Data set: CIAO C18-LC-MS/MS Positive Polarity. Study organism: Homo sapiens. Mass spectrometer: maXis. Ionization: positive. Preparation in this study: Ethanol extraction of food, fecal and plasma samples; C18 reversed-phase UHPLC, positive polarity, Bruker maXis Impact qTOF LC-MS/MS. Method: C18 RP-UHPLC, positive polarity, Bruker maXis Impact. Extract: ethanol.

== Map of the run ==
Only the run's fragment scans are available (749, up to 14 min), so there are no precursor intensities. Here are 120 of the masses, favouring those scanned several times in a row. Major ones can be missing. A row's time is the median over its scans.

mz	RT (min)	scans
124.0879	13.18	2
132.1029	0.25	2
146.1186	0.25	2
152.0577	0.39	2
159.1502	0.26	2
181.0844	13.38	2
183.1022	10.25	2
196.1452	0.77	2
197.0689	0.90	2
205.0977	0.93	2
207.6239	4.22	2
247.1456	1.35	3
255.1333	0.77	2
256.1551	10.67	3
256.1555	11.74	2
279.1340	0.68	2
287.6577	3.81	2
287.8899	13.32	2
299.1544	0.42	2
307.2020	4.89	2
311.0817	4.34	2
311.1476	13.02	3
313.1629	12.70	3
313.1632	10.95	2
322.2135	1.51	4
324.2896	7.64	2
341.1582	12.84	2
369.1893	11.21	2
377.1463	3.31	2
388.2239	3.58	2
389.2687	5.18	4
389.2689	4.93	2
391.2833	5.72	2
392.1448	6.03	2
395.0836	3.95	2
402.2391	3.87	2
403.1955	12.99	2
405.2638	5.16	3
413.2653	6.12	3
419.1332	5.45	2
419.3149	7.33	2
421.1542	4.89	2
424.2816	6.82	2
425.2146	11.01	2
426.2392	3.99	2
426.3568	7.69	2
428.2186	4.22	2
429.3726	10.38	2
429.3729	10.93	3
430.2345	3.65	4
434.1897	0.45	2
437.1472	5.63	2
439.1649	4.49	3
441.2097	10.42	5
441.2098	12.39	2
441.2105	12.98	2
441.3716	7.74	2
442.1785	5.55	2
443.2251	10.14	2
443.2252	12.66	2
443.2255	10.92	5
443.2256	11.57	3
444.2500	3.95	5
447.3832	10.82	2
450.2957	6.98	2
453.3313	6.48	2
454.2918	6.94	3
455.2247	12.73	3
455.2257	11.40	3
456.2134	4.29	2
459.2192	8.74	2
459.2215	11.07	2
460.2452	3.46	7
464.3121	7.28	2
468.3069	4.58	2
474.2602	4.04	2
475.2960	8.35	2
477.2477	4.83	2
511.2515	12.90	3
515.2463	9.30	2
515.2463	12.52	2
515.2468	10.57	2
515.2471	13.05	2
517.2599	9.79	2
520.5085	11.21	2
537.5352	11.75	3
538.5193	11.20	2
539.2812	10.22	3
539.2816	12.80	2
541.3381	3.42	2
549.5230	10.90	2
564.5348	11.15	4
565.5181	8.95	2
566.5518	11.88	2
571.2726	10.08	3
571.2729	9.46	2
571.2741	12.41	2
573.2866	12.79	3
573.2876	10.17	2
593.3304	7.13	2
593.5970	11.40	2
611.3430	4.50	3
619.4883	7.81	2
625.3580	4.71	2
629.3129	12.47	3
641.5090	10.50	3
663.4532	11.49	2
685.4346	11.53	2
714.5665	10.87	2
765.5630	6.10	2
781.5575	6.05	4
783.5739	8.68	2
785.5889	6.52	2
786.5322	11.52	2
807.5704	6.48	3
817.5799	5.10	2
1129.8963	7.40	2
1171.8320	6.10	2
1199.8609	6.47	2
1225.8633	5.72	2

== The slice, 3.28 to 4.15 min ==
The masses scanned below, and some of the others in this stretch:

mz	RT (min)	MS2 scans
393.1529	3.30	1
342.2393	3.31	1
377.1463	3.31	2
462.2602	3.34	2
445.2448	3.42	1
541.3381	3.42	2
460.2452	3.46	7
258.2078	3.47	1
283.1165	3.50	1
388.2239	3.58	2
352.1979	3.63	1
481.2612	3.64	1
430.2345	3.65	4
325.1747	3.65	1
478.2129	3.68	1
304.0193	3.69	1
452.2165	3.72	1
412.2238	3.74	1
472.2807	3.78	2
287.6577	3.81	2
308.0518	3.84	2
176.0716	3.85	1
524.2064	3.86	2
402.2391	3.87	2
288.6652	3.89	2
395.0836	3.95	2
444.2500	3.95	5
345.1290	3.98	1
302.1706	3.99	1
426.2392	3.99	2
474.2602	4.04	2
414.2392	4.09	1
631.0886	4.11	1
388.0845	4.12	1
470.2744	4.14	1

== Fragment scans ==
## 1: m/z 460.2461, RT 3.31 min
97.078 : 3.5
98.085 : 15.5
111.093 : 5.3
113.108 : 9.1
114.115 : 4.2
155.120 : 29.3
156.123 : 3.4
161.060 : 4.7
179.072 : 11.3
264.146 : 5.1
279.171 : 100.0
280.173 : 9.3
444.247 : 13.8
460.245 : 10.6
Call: C24H34N3O6+; most likely C24H33N3O6 as [M+H]+. No structure assigned.
Peak assignments:
  m/z 111.093 C6H11N2+
  m/z 113.108 C6H13N2+
  m/z 155.120 C8H15N2O+
  m/z 161.060 C10H9O2+
  m/z 179.072 C10H11O3+
  m/z 264.146 C11H22NO6+
  m/z 279.171 C15H23N2O3+
  m/z 460.245 C24H34N3O6+ precursor
Chance of each structure for C24H33N3O6 [M+H]+:
  COc1ccccc1OCC(O)CN1CCN(CC(=O)Nc2c(OC)cccc2OC)CC1 (43%)
  COc1cc(NC(=O)CN2CCN(CC(O)COc3ccccc3OC)CC2)cc(OC)c1 (12%)
  something else (45%)

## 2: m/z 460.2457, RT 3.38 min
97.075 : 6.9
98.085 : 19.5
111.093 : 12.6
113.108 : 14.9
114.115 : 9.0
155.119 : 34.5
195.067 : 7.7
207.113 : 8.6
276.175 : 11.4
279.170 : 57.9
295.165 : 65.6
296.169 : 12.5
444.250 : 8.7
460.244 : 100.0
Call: C24H34N3O6+; most likely C24H33N3O6 as [M+H]+. No structure assigned.
Peak assignments:
  m/z 97.075 C5H9N2+
  m/z 111.093 C6H11N2+
  m/z 113.108 C6H13N2+
  m/z 155.119 C8H15N2O+
  m/z 195.067 C10H11O4+
  m/z 207.113 C11H15N2O2+
  m/z 276.175 C20H22N+
  m/z 279.170 C15H23N2O3+
  m/z 295.165 C15H23N2O4+
  m/z 460.244 C24H34N3O6+ precursor
Chance of each structure for C24H33N3O6 [M+H]+:
  COc1ccccc1OCC(O)CN1CCN(CC(=O)Nc2c(CO)cccc2CO)CC1 (in silico) (6%)
  COc1ccccc1OCC(O)CN1CCN(CC(=O)Nc2c(OC)cccc2OC)CC1 (6%)
  COc1ccc(O)cc1OCC(O)CN1CCN(CC(=O)Nc2c(C)cccc2CO)CC1 (in silico) (6%)
  COc1cccc(O)c1OCC(O)CN1CCN(CC(=O)Nc2c(C)cccc2CO)CC1 (in silico) (3%)
  something else (79%)

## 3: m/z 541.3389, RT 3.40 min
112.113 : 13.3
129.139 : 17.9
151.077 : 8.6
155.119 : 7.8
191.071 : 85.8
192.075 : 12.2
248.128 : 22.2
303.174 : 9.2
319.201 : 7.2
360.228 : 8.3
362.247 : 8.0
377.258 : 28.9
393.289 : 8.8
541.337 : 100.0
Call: C30H45N4O5+; most likely C30H44N4O5 as [M+H]+. No structure assigned.
Peak assignments:
  m/z 112.113 C7H14N+
  m/z 129.139 C7H17N2+
  m/z 151.077 C9H11O2+
  m/z 155.119 C8H15N2O+
  m/z 191.071 C11H11O3+
  m/z 248.128 C14H18NO3+
  m/z 303.174 C22H23O+
  m/z 360.228 C20H30N3O3+
  m/z 541.337 C30H45N4O5+ precursor

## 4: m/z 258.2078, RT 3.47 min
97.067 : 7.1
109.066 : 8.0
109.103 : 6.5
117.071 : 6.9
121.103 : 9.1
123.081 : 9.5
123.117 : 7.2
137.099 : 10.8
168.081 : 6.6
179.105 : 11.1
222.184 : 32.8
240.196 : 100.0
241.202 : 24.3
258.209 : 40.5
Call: C14H28NO3+; most likely C14H27NO3 as [M+H]+. No structure assigned. A better scan would help confirm this.
Peak assignments:
  m/z 109.066 C7H9O+
  m/z 117.071 C9H9+
  m/z 121.103 C9H13+
  m/z 123.117 C9H15+
  m/z 240.196 C14H26NO2+ (H2O lost)
  m/z 258.209 C14H28NO3+ precursor

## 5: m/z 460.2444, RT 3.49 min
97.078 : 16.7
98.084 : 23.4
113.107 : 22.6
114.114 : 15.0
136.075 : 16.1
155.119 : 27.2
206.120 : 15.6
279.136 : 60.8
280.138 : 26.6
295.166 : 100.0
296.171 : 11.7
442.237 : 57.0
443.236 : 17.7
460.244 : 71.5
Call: Best ion formula, uncertain: C24H34N3O6+.
Peak assignments:
  m/z 97.078 C5H9N2+
  m/z 113.107 C6H13N2+
  m/z 136.075 C8H10NO+
  m/z 155.119 C8H15N2O+
  m/z 206.120 C12H16NO2+
  m/z 279.136 C14H19N2O4+
  m/z 295.166 C15H23N2O4+
  m/z 442.237 C24H32N3O5+ (H2O lost)
  m/z 460.244 C24H34N3O6+ precursor

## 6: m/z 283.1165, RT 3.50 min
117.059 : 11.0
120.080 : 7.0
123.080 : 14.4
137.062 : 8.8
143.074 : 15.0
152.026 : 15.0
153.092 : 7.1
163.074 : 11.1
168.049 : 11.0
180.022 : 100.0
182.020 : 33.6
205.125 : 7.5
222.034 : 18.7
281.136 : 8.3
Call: Candidate ion formulas, none certain: C14H19O6+ 0.75. Top candidate: [M+H]+ of C14H18O6. If C14H19O6+: assigned ions: 205.125 C13H17O2+, 153.092 C9H13O2+.

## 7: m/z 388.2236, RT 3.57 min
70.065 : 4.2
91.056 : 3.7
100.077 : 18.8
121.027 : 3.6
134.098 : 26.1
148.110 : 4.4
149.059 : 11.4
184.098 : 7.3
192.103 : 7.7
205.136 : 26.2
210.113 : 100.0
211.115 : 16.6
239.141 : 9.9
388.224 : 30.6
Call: Fragments with one fitting formula: 100.077 C5H10NO+. Candidate ion formulas, none certain: C21H30N3O4+ 0.14.

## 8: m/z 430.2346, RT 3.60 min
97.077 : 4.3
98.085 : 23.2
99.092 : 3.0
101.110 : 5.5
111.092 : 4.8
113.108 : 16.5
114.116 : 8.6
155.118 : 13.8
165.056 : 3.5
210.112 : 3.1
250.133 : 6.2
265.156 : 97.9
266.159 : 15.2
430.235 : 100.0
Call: C23H32N3O5+; most likely C23H31N3O5 as [M+H]+. No structure assigned.
Peak assignments:
  m/z 97.077 C5H9N2+
  m/z 111.092 C6H11N2+
  m/z 113.108 C6H13N2+
  m/z 155.118 C8H15N2O+
  m/z 265.156 C14H21N2O3+
  m/z 430.235 C23H32N3O5+ precursor

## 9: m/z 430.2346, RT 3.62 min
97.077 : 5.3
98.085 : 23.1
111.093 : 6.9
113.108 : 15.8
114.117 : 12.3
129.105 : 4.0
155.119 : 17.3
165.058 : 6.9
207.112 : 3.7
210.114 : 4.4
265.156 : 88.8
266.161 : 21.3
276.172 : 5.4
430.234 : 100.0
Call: C23H32N3O5+; most likely C23H31N3O5 as [M+H]+. No structure assigned.
Peak assignments:
  m/z 97.077 C5H9N2+
  m/z 111.093 C6H11N2+
  m/z 113.108 C6H13N2+
  m/z 155.119 C8H15N2O+
  m/z 210.114 C11H16NO3+
  m/z 265.156 C14H21N2O3+
  m/z 276.172 C15H22N3O2+
  m/z 430.234 C23H32N3O5+ precursor

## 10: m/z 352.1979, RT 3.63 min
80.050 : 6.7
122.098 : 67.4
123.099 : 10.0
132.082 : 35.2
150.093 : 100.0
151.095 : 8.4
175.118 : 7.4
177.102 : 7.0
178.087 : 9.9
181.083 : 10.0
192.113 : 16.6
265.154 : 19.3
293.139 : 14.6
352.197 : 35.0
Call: Best ion formula, uncertain: C15H30NO8+. This spectrum alone may not be enough to confirm it.
Peak assignments:
  m/z 80.050 C5H6N+
  m/z 122.098 C8H12N+
  m/z 132.082 C9H10N+
  m/z 150.093 C9H12NO+
  m/z 178.087 C10H12NO2+
  m/z 352.197 C15H30NO8+ precursor

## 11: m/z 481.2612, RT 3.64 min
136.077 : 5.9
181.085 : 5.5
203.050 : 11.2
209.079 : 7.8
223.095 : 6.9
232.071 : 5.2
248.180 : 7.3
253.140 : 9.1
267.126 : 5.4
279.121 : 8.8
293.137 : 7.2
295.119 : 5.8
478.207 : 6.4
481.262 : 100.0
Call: Best ion formula, uncertain: C20H42NaO11+. This ion alone may not settle the call.

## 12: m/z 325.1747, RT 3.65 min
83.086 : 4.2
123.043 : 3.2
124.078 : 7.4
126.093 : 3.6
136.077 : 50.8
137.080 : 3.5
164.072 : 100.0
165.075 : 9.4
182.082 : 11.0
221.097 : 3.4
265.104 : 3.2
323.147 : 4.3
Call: Best ion formula, uncertain: C16H25N2O5+. This spectrum alone may not be enough to confirm it.
Peak assignments:
  m/z 83.086 C6H11+
  m/z 136.077 C8H10NO+
  m/z 164.072 C9H10NO2+
  m/z 182.082 C9H12NO3+

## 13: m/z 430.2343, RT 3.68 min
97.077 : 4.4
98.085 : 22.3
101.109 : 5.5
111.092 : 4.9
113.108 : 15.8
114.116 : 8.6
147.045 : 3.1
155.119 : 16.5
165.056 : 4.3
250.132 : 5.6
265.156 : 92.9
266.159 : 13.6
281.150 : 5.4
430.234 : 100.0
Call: C23H32N3O5+; most likely C23H31N3O5 as [M+H]+. No structure assigned.
Peak assignments:
  m/z 97.077 C5H9N2+
  m/z 101.109 C5H13N2+
  m/z 111.092 C6H11N2+
  m/z 113.108 C6H13N2+
  m/z 155.119 C8H15N2O+
  m/z 165.056 C9H9O3+
  m/z 265.156 C14H21N2O3+
  m/z 281.150 C14H21N2O4+
  m/z 430.234 C23H32N3O5+ precursor

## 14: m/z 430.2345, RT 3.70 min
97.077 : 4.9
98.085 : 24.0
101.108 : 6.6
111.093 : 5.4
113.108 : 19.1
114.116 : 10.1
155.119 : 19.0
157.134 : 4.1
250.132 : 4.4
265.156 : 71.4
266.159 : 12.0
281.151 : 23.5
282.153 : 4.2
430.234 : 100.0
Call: C23H32N3O5+; most likely C23H31N3O5 as [M+H]+. No structure assigned.
Peak assignments:
  m/z 97.077 C5H9N2+
  m/z 101.108 C5H13N2+
  m/z 111.093 C6H11N2+
  m/z 113.108 C6H13N2+
  m/z 155.119 C8H15N2O+
  m/z 157.134 C8H17N2O+
  m/z 265.156 C14H21N2O3+
  m/z 281.151 C14H21N2O4+
  m/z 430.234 C23H32N3O5+ precursor

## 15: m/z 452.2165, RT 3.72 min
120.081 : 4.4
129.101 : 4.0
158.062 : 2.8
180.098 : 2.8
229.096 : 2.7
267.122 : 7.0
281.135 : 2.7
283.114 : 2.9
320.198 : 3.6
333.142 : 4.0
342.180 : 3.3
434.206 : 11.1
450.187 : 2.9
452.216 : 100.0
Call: Elutes with scan 8, and together they fit one molecule, C23H31N3O5, as [M+H]+ there and [M+Na]+ here. So this ion is probably C23H31N3NaO5+.
Peak assignments:
  m/z 120.081 C8H10N+
  m/z 180.098 C5H14N3O4+
  m/z 283.114 C21H15O+
  m/z 333.142 C15H22N2NaO5+
  m/z 434.206 C23H29N3NaO4+ (H2O lost)
  m/z 452.216 C23H31N3NaO5+ precursor

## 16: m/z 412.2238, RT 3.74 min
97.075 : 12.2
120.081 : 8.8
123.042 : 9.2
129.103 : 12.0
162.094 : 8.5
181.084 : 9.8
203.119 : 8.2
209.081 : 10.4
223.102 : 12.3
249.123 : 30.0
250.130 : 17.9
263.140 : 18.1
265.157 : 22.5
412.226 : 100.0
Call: The ion is C23H30N3O4+. This ion alone may not settle the call.
Peak assignments:
  m/z 97.075 C5H9N2+
  m/z 120.081 C8H10N+
  m/z 129.103 C6H13N2O+
  m/z 203.119 C12H15N2O+
  m/z 249.123 C13H17N2O3+
  m/z 263.140 C14H19N2O3+
  m/z 412.226 C23H30N3O4+ precursor

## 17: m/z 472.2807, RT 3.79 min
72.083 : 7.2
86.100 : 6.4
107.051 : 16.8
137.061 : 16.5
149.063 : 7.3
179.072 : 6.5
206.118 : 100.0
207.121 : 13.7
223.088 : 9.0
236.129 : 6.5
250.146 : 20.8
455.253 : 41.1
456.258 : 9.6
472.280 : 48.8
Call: C26H38N3O5+; most likely C26H37N3O5 as [M+H]+. No structure assigned. Class: Phenols.
Peak assignments:
  m/z 107.051 C7H7O+
  m/z 137.061 C8H9O2+
  m/z 179.072 C10H11O3+
  m/z 206.118 C12H16NO2+
  m/z 223.088 C14H11N2O+
  m/z 236.129 C13H18NO3+
  m/z 250.146 C14H20NO3+
  m/z 455.253 C26H35N2O5+ (NH3 lost)
  m/z 472.280 C26H38N3O5+ precursor
Chance of each structure for C26H37N3O5 [M+H]+:
  COc1cc(CCC(=O)NCCCCNCCCNC(=O)CCc2ccc(O)cc2)ccc1O (in silico) (18%)
  something else (82%)

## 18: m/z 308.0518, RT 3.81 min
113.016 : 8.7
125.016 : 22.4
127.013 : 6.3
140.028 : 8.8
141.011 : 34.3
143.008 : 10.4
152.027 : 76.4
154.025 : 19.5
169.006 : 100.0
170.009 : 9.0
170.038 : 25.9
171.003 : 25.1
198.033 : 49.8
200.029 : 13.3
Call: [M+H]+ of C15H14ClNO2S. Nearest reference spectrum Clopidogrel carboxylic acid, O=C(O)C(c1ccccc1Cl)N1CCc2sccc2C1; the fit is partial, so an isomer is as likely.
Peak assignments:
  m/z 113.016 C6H6Cl+
  m/z 125.016 C7H6Cl+
  m/z 140.028 C7H7ClN+
  m/z 141.011 C7H6ClO+
  m/z 152.027 C8H7ClN+
  m/z 169.006 C8H6ClO2+
  m/z 170.038 C8H9ClNO+
  m/z 198.033 C9H9ClNO2+

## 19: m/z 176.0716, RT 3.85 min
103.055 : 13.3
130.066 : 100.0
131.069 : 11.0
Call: [M+H]+ of C10H9NO2; best candidate, uncertain: Indole-3-acetic acid, O=C(O)Cc1c[nH]c2ccccc12. A better scan would help confirm this.
Peak assignments:
  m/z 103.055 C8H7+ (C2H3NO2 lost)
  m/z 130.066 C9H8N+ (CH2O2 lost)
Chance of each structure for C10H9NO2 [M+H]+:
  Indole-3-acetic acid, O=C(O)Cc1c[nH]c2ccccc12 (53%)
  something else (47%)

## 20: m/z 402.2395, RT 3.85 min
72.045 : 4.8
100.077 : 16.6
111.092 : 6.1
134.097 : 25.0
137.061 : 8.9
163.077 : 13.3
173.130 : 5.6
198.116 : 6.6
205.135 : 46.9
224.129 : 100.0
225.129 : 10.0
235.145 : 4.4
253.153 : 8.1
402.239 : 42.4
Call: C22H32N3O4+; most likely C22H31N3O4 as [M+H]+. No structure assigned.
Peak assignments:
  m/z 72.045 C3H6NO+
  m/z 100.077 C5H10NO+
  m/z 111.092 C6H11N2+
  m/z 134.097 C9H12N+
  m/z 137.061 C8H9O2+
  m/z 163.077 C10H11O2+
  m/z 173.130 C8H17N2O2+
  m/z 205.135 C12H17N2O+
  m/z 224.129 C12H18NO3+
  m/z 225.129 C16H17O+
  m/z 235.145 C13H19N2O2+
  m/z 402.239 C22H32N3O4+ precursor
Chance of each structure for C22H31N3O4 [M+H]+:
  COc1ccccc1OCC(O)CNCCNCC(=O)Nc1c(C)cccc1C (in silico) (17%)
  something else (83%)

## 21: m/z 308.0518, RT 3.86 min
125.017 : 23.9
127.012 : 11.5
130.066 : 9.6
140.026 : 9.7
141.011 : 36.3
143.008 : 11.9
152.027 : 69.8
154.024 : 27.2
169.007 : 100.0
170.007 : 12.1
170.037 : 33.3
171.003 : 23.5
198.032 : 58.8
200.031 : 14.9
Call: Formula C15H14ClNO2S, ion [M+H]+. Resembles Clopidogrel carboxylic acid (O=C(O)C(c1ccccc1Cl)N1CCc2sccc2C1) but not peak for peak; possibly an isomer.
Peak assignments:
  m/z 125.017 C7H6Cl+
  m/z 140.026 C7H7ClN+
  m/z 141.011 C7H6ClO+
  m/z 152.027 C8H7ClN+
  m/z 169.007 C8H6ClO2+
  m/z 170.037 C8H9ClNO+
  m/z 198.032 C9H9ClNO2+

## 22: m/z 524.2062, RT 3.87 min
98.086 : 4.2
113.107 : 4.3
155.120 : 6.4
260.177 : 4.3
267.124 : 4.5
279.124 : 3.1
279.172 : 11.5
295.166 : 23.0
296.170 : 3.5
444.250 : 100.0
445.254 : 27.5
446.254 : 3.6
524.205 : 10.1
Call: [M+H]+ of C24H33N3O8S; a weak lead is COc1cccc(OS(=O)(=O)O)c1OCC(O)CN1CCN(CC(=O)Nc2c(C)cccc2C)CC1 or something close to it.
Peak assignments:
  m/z 113.107 C6H13N2+
  m/z 155.120 C8H15N2O+
  m/z 260.177 C15H22N3O+
  m/z 267.124 C14H19O5+
  m/z 279.172 C15H23N2O3+
  m/z 295.166 C15H23N2O4+
  m/z 444.250 C24H34N3O5+ (SO3 lost)
  m/z 524.205 C24H34N3O8S+ precursor
Chance of each structure for C24H33N3O8S [M+H]+:
  COc1cccc(OS(=O)(=O)O)c1OCC(O)CN1CCN(CC(=O)Nc2c(C)cccc2C)CC1 (8%)
  COc1cc(OS(=O)(=O)O)ccc1OCC(O)CN1CCN(CC(=O)Nc2c(C)cccc2C)CC1 (7%)
  COc1ccc(OS(=O)(=O)O)cc1OCC(O)CN1CCN(CC(=O)Nc2c(C)cccc2C)CC1 (5%)
  COc1ccc(O)c(OCC(CN2CCN(CC(=O)Nc3c(C)cccc3C)CC2)OS(=O)(=O)O)c1 (in silico) (3%)
  something else (77%)

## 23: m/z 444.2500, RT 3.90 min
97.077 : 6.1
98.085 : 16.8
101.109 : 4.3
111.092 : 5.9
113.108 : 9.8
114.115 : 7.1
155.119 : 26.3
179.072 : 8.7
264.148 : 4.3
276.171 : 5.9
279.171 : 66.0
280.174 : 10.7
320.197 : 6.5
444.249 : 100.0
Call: The ion is C24H34N3O5+.
Peak assignments:
  m/z 97.077 C5H9N2+
  m/z 101.109 C5H13N2+
  m/z 111.092 C6H11N2+
  m/z 113.108 C6H13N2+
  m/z 155.119 C8H15N2O+
  m/z 179.072 C10H11O3+
  m/z 276.171 C15H22N3O2+
  m/z 279.171 C15H23N2O3+
  m/z 320.197 C17H26N3O3+
  m/z 444.249 C24H34N3O5+ precursor

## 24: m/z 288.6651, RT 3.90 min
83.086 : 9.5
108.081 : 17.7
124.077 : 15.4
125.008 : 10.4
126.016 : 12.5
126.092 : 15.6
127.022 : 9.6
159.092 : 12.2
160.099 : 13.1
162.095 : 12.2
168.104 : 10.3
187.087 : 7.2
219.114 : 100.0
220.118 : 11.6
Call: Fragments with one fitting formula: 83.086 C6H11+.

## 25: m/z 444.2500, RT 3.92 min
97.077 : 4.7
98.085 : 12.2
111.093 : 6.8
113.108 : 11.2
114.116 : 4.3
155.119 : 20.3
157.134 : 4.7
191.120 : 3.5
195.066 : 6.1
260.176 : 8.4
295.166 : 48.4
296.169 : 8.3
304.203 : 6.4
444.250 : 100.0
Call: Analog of Ranolazine (COc1ccccc1OCC(O)CN1CCN(CC(=O)Nc2c(C)cccc2C)CC1); mass difference +15.9949, +O. 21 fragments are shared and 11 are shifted. Likely C24H33N3O5, observed as [M+H]+. The scaffold is a hypothesis.
Peak assignments:
  m/z 97.077 C5H9N2+
  m/z 111.093 C6H11N2+
  m/z 113.108 C6H13N2+
  m/z 155.119 C8H15N2O+
  m/z 191.120 C11H15N2O+
  m/z 195.066 C10H11O4+
  m/z 260.176 C15H22N3O+
  m/z 295.166 C15H23N2O4+
  m/z 304.203 C17H26N3O2+
  m/z 444.250 C24H34N3O5+ precursor

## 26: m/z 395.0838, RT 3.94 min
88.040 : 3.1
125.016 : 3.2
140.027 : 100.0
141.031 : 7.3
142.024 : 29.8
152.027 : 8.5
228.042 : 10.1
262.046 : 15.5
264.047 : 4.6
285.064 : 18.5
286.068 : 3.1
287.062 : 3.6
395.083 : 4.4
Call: C18H20ClN2O4S+; most likely C18H19ClN2O4S as [M+H]+. No structure assigned.
Peak assignments:
  m/z 140.027 C7H7ClN+
  m/z 152.027 C8H7ClN+
  m/z 228.042 C10H11ClNO3+
  m/z 262.046 C14H13ClNS+
  m/z 285.064 C12H14ClN2O4+
  m/z 395.083 C18H20ClN2O4S+ precursor
Chance of each structure for C18H19ClN2O4S [M+H]+:
  O=C(O)C(CO)NC(=O)C(c1ccccc1Cl)N1CCc2sccc2C1 (in silico) (20%)
  something else (80%)

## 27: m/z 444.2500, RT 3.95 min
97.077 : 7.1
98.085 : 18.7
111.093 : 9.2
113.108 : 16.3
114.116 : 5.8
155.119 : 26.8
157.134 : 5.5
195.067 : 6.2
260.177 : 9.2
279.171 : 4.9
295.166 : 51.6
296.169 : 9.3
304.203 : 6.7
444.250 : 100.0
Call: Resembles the [M+H]+ spectrum of Ranolazine (COc1ccccc1OCC(O)CN1CCN(CC(=O)Nc2c(C)cccc2C)CC1, m/z 428.2544); the precursor differs by +O. 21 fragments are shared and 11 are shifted. Formula C24H33N3O5, [M+H]+. The formula is firmer than the structure.
Peak assignments:
  m/z 97.077 C5H9N2+
  m/z 111.093 C6H11N2+
  m/z 113.108 C6H13N2+
  m/z 155.119 C8H15N2O+
  m/z 195.067 C10H11O4+
  m/z 260.177 C15H22N3O+
  m/z 279.171 C15H23N2O3+
  m/z 295.166 C15H23N2O4+
  m/z 304.203 C17H26N3O2+
  m/z 444.250 C24H34N3O5+ precursor

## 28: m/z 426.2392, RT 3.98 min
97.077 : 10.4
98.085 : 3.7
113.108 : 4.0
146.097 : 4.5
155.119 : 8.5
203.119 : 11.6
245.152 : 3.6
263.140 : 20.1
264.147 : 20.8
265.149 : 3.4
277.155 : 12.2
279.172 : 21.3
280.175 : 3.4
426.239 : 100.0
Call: Comes out with scan 25, and the two masses fit one molecule, C24H33N3O5, as [M+H]+ there and [M+H-H2O]+ here. The ion is then C24H32N3O4+.
Peak assignments:
  m/z 97.077 C5H9N2+
  m/z 113.108 C6H13N2+
  m/z 146.097 C10H12N+
  m/z 155.119 C8H15N2O+
  m/z 203.119 C12H15N2O+
  m/z 245.152 C11H21N2O4+
  m/z 263.140 C14H19N2O3+
  m/z 277.155 C15H21N2O3+
  m/z 279.172 C15H23N2O3+
  m/z 426.239 C24H32N3O4+ precursor

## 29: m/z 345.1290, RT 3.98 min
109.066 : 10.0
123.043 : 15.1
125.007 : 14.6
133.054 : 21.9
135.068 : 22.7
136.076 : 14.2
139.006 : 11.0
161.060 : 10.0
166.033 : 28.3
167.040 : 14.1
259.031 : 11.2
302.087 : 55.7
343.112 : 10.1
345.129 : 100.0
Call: C18H21N2O3S+; most likely C18H20N2O3S as [M+H]+. No structure assigned.
Peak assignments:
  m/z 109.066 C7H9O+
  m/z 125.007 C6H5OS+
  m/z 136.076 C8H10NO+
  m/z 161.060 C10H9O2+
  m/z 166.033 C8H8NOS+
  m/z 302.087 C16H16NO3S+ (C2H5N lost)
  m/z 345.129 C18H21N2O3S+ precursor
Chance of each structure for C18H20N2O3S [M+H]+:
  Cc1cc(C(=O)O)ccc1Sc1cc(O)ccc1N1CCNCC1 (in silico) (16%)
  something else (84%)

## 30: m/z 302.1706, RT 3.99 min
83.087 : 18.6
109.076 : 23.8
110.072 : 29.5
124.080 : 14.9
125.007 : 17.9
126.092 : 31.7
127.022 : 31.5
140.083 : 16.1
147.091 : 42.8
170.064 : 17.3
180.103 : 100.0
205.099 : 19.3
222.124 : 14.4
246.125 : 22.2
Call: Best ion formula, uncertain: C13H24N3O5+. This spectrum alone may not be enough to confirm it.
Peak assignments:
  m/z 83.087 C6H11+
  m/z 109.076 C6H9N2+
  m/z 110.072 C5H8N3+
  m/z 126.092 C7H12NO+
  m/z 140.083 C6H10N3O+
  m/z 147.091 C9H11N2+
  m/z 180.103 C10H14NO2+
  m/z 205.099 C11H13N2O2+
  m/z 222.124 C11H16N3O2+

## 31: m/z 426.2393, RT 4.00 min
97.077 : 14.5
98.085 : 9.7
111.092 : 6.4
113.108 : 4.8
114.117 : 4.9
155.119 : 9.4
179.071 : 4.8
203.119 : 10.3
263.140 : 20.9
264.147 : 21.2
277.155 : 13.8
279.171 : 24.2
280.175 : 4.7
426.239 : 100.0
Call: Comes out with scan 25, and the two masses fit one molecule, C24H33N3O5, as [M+H]+ there and [M+H-H2O]+ here. That would make the ion C24H32N3O4+.
Peak assignments:
  m/z 97.077 C5H9N2+
  m/z 111.092 C6H11N2+
  m/z 113.108 C6H13N2+
  m/z 155.119 C8H15N2O+
  m/z 179.071 C10H11O3+
  m/z 203.119 C12H15N2O+
  m/z 263.140 C14H19N2O3+
  m/z 277.155 C15H21N2O3+
  m/z 279.171 C15H23N2O3+
  m/z 426.239 C24H32N3O4+ precursor

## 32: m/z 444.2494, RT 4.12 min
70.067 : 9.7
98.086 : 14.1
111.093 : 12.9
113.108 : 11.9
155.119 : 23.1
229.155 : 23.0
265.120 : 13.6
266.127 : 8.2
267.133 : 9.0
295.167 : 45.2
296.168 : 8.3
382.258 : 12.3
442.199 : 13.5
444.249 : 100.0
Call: C24H34N3O5+; most likely C24H33N3O5 as [M+H]+. No structure assigned.
Peak assignments:
  m/z 70.067 C4H8N+
  m/z 111.093 C6H11N2+
  m/z 113.108 C6H13N2+
  m/z 155.119 C8H15N2O+
  m/z 229.155 C11H21N2O3+
  m/z 265.120 C13H17N2O4+
  m/z 267.133 C13H19N2O4+
  m/z 295.167 C15H23N2O4+
  m/z 444.249 C24H34N3O5+ precursor
Chance of each structure for C24H33N3O5 [M+H]+:
  COc1ccc(O)cc1OCC(O)CN1CCN(CC(=O)Nc2c(C)cccc2C)CC1 (10%)
  COc1cccc(OCC(O)CN2CCN(CC(=O)Nc3c(C)cccc3C)CC2)c1O (in silico) (5%)
  COc1cccc(O)c1OCC(O)CN1CCN(CC(=O)Nc2c(C)cccc2C)CC1 (5%)
  something else (80%)

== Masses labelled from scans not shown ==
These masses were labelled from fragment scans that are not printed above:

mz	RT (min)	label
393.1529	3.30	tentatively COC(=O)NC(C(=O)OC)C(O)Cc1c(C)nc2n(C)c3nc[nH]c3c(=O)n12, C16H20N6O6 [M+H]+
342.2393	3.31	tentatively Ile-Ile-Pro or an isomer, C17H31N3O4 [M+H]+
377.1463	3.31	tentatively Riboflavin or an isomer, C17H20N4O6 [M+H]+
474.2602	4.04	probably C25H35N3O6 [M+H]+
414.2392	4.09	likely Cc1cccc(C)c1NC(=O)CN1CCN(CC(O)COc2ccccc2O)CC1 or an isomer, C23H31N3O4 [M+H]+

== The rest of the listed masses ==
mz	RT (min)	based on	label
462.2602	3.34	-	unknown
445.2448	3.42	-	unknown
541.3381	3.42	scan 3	probably C30H44N4O5 [M+H]+
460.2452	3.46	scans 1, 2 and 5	probably C24H33N3O6 [M+H]+
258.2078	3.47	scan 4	probably C14H27NO3 [M+H]+
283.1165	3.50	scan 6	unknown
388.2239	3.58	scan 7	unknown
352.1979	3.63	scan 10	tentatively C15H30NO8+
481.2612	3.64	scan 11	tentatively C20H42NaO11+
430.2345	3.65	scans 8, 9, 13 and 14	probably C23H31N3O5 [M+H]+
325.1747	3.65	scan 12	tentatively C16H25N2O5+
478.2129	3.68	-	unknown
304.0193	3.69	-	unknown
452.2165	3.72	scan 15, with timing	probably [M+Na]+ of the molecule that gives 430.2345 (C23H31N3O5)
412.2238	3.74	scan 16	probably C23H30N3O4+
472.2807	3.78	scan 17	probably C26H37N3O5 [M+H]+
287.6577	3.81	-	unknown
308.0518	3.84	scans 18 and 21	tentatively Clopidogrel carboxylic acid or an isomer, C15H14ClNO2S [M+H]+
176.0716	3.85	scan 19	tentatively Indole-3-acetic acid, C10H9NO2 [M+H]+
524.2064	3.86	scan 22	tentatively COc1cccc(OS(=O)(=O)O)c1OCC(O)CN1CCN(CC(=O)Nc2c(C)cccc2C)CC1 or an isomer, C24H33N3O8S [M+H]+
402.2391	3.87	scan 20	probably C22H31N3O4 [M+H]+
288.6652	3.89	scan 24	unknown
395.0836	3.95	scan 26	probably C18H19ClN2O4S [M+H]+
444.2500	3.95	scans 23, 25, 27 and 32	probably C24H33N3O5 [M+H]+
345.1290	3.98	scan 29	probably C18H20N2O3S [M+H]+
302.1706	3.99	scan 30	tentatively C13H24N3O5+
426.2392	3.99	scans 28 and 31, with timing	probably [M+H-H2O]+ of the molecule that gives 444.2500 (C24H33N3O5)
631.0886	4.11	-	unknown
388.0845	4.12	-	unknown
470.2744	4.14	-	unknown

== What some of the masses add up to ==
- At 3.65 min, 2 masses probably come from one molecule, C23H31N3O5: 430.2345 [M+H]+ and 452.2165 [M+Na]+.
- At 3.95 min, 2 masses probably come from one molecule, C24H33N3O5: 444.2500 [M+H]+ and 426.2392 [M+H-H2O]+.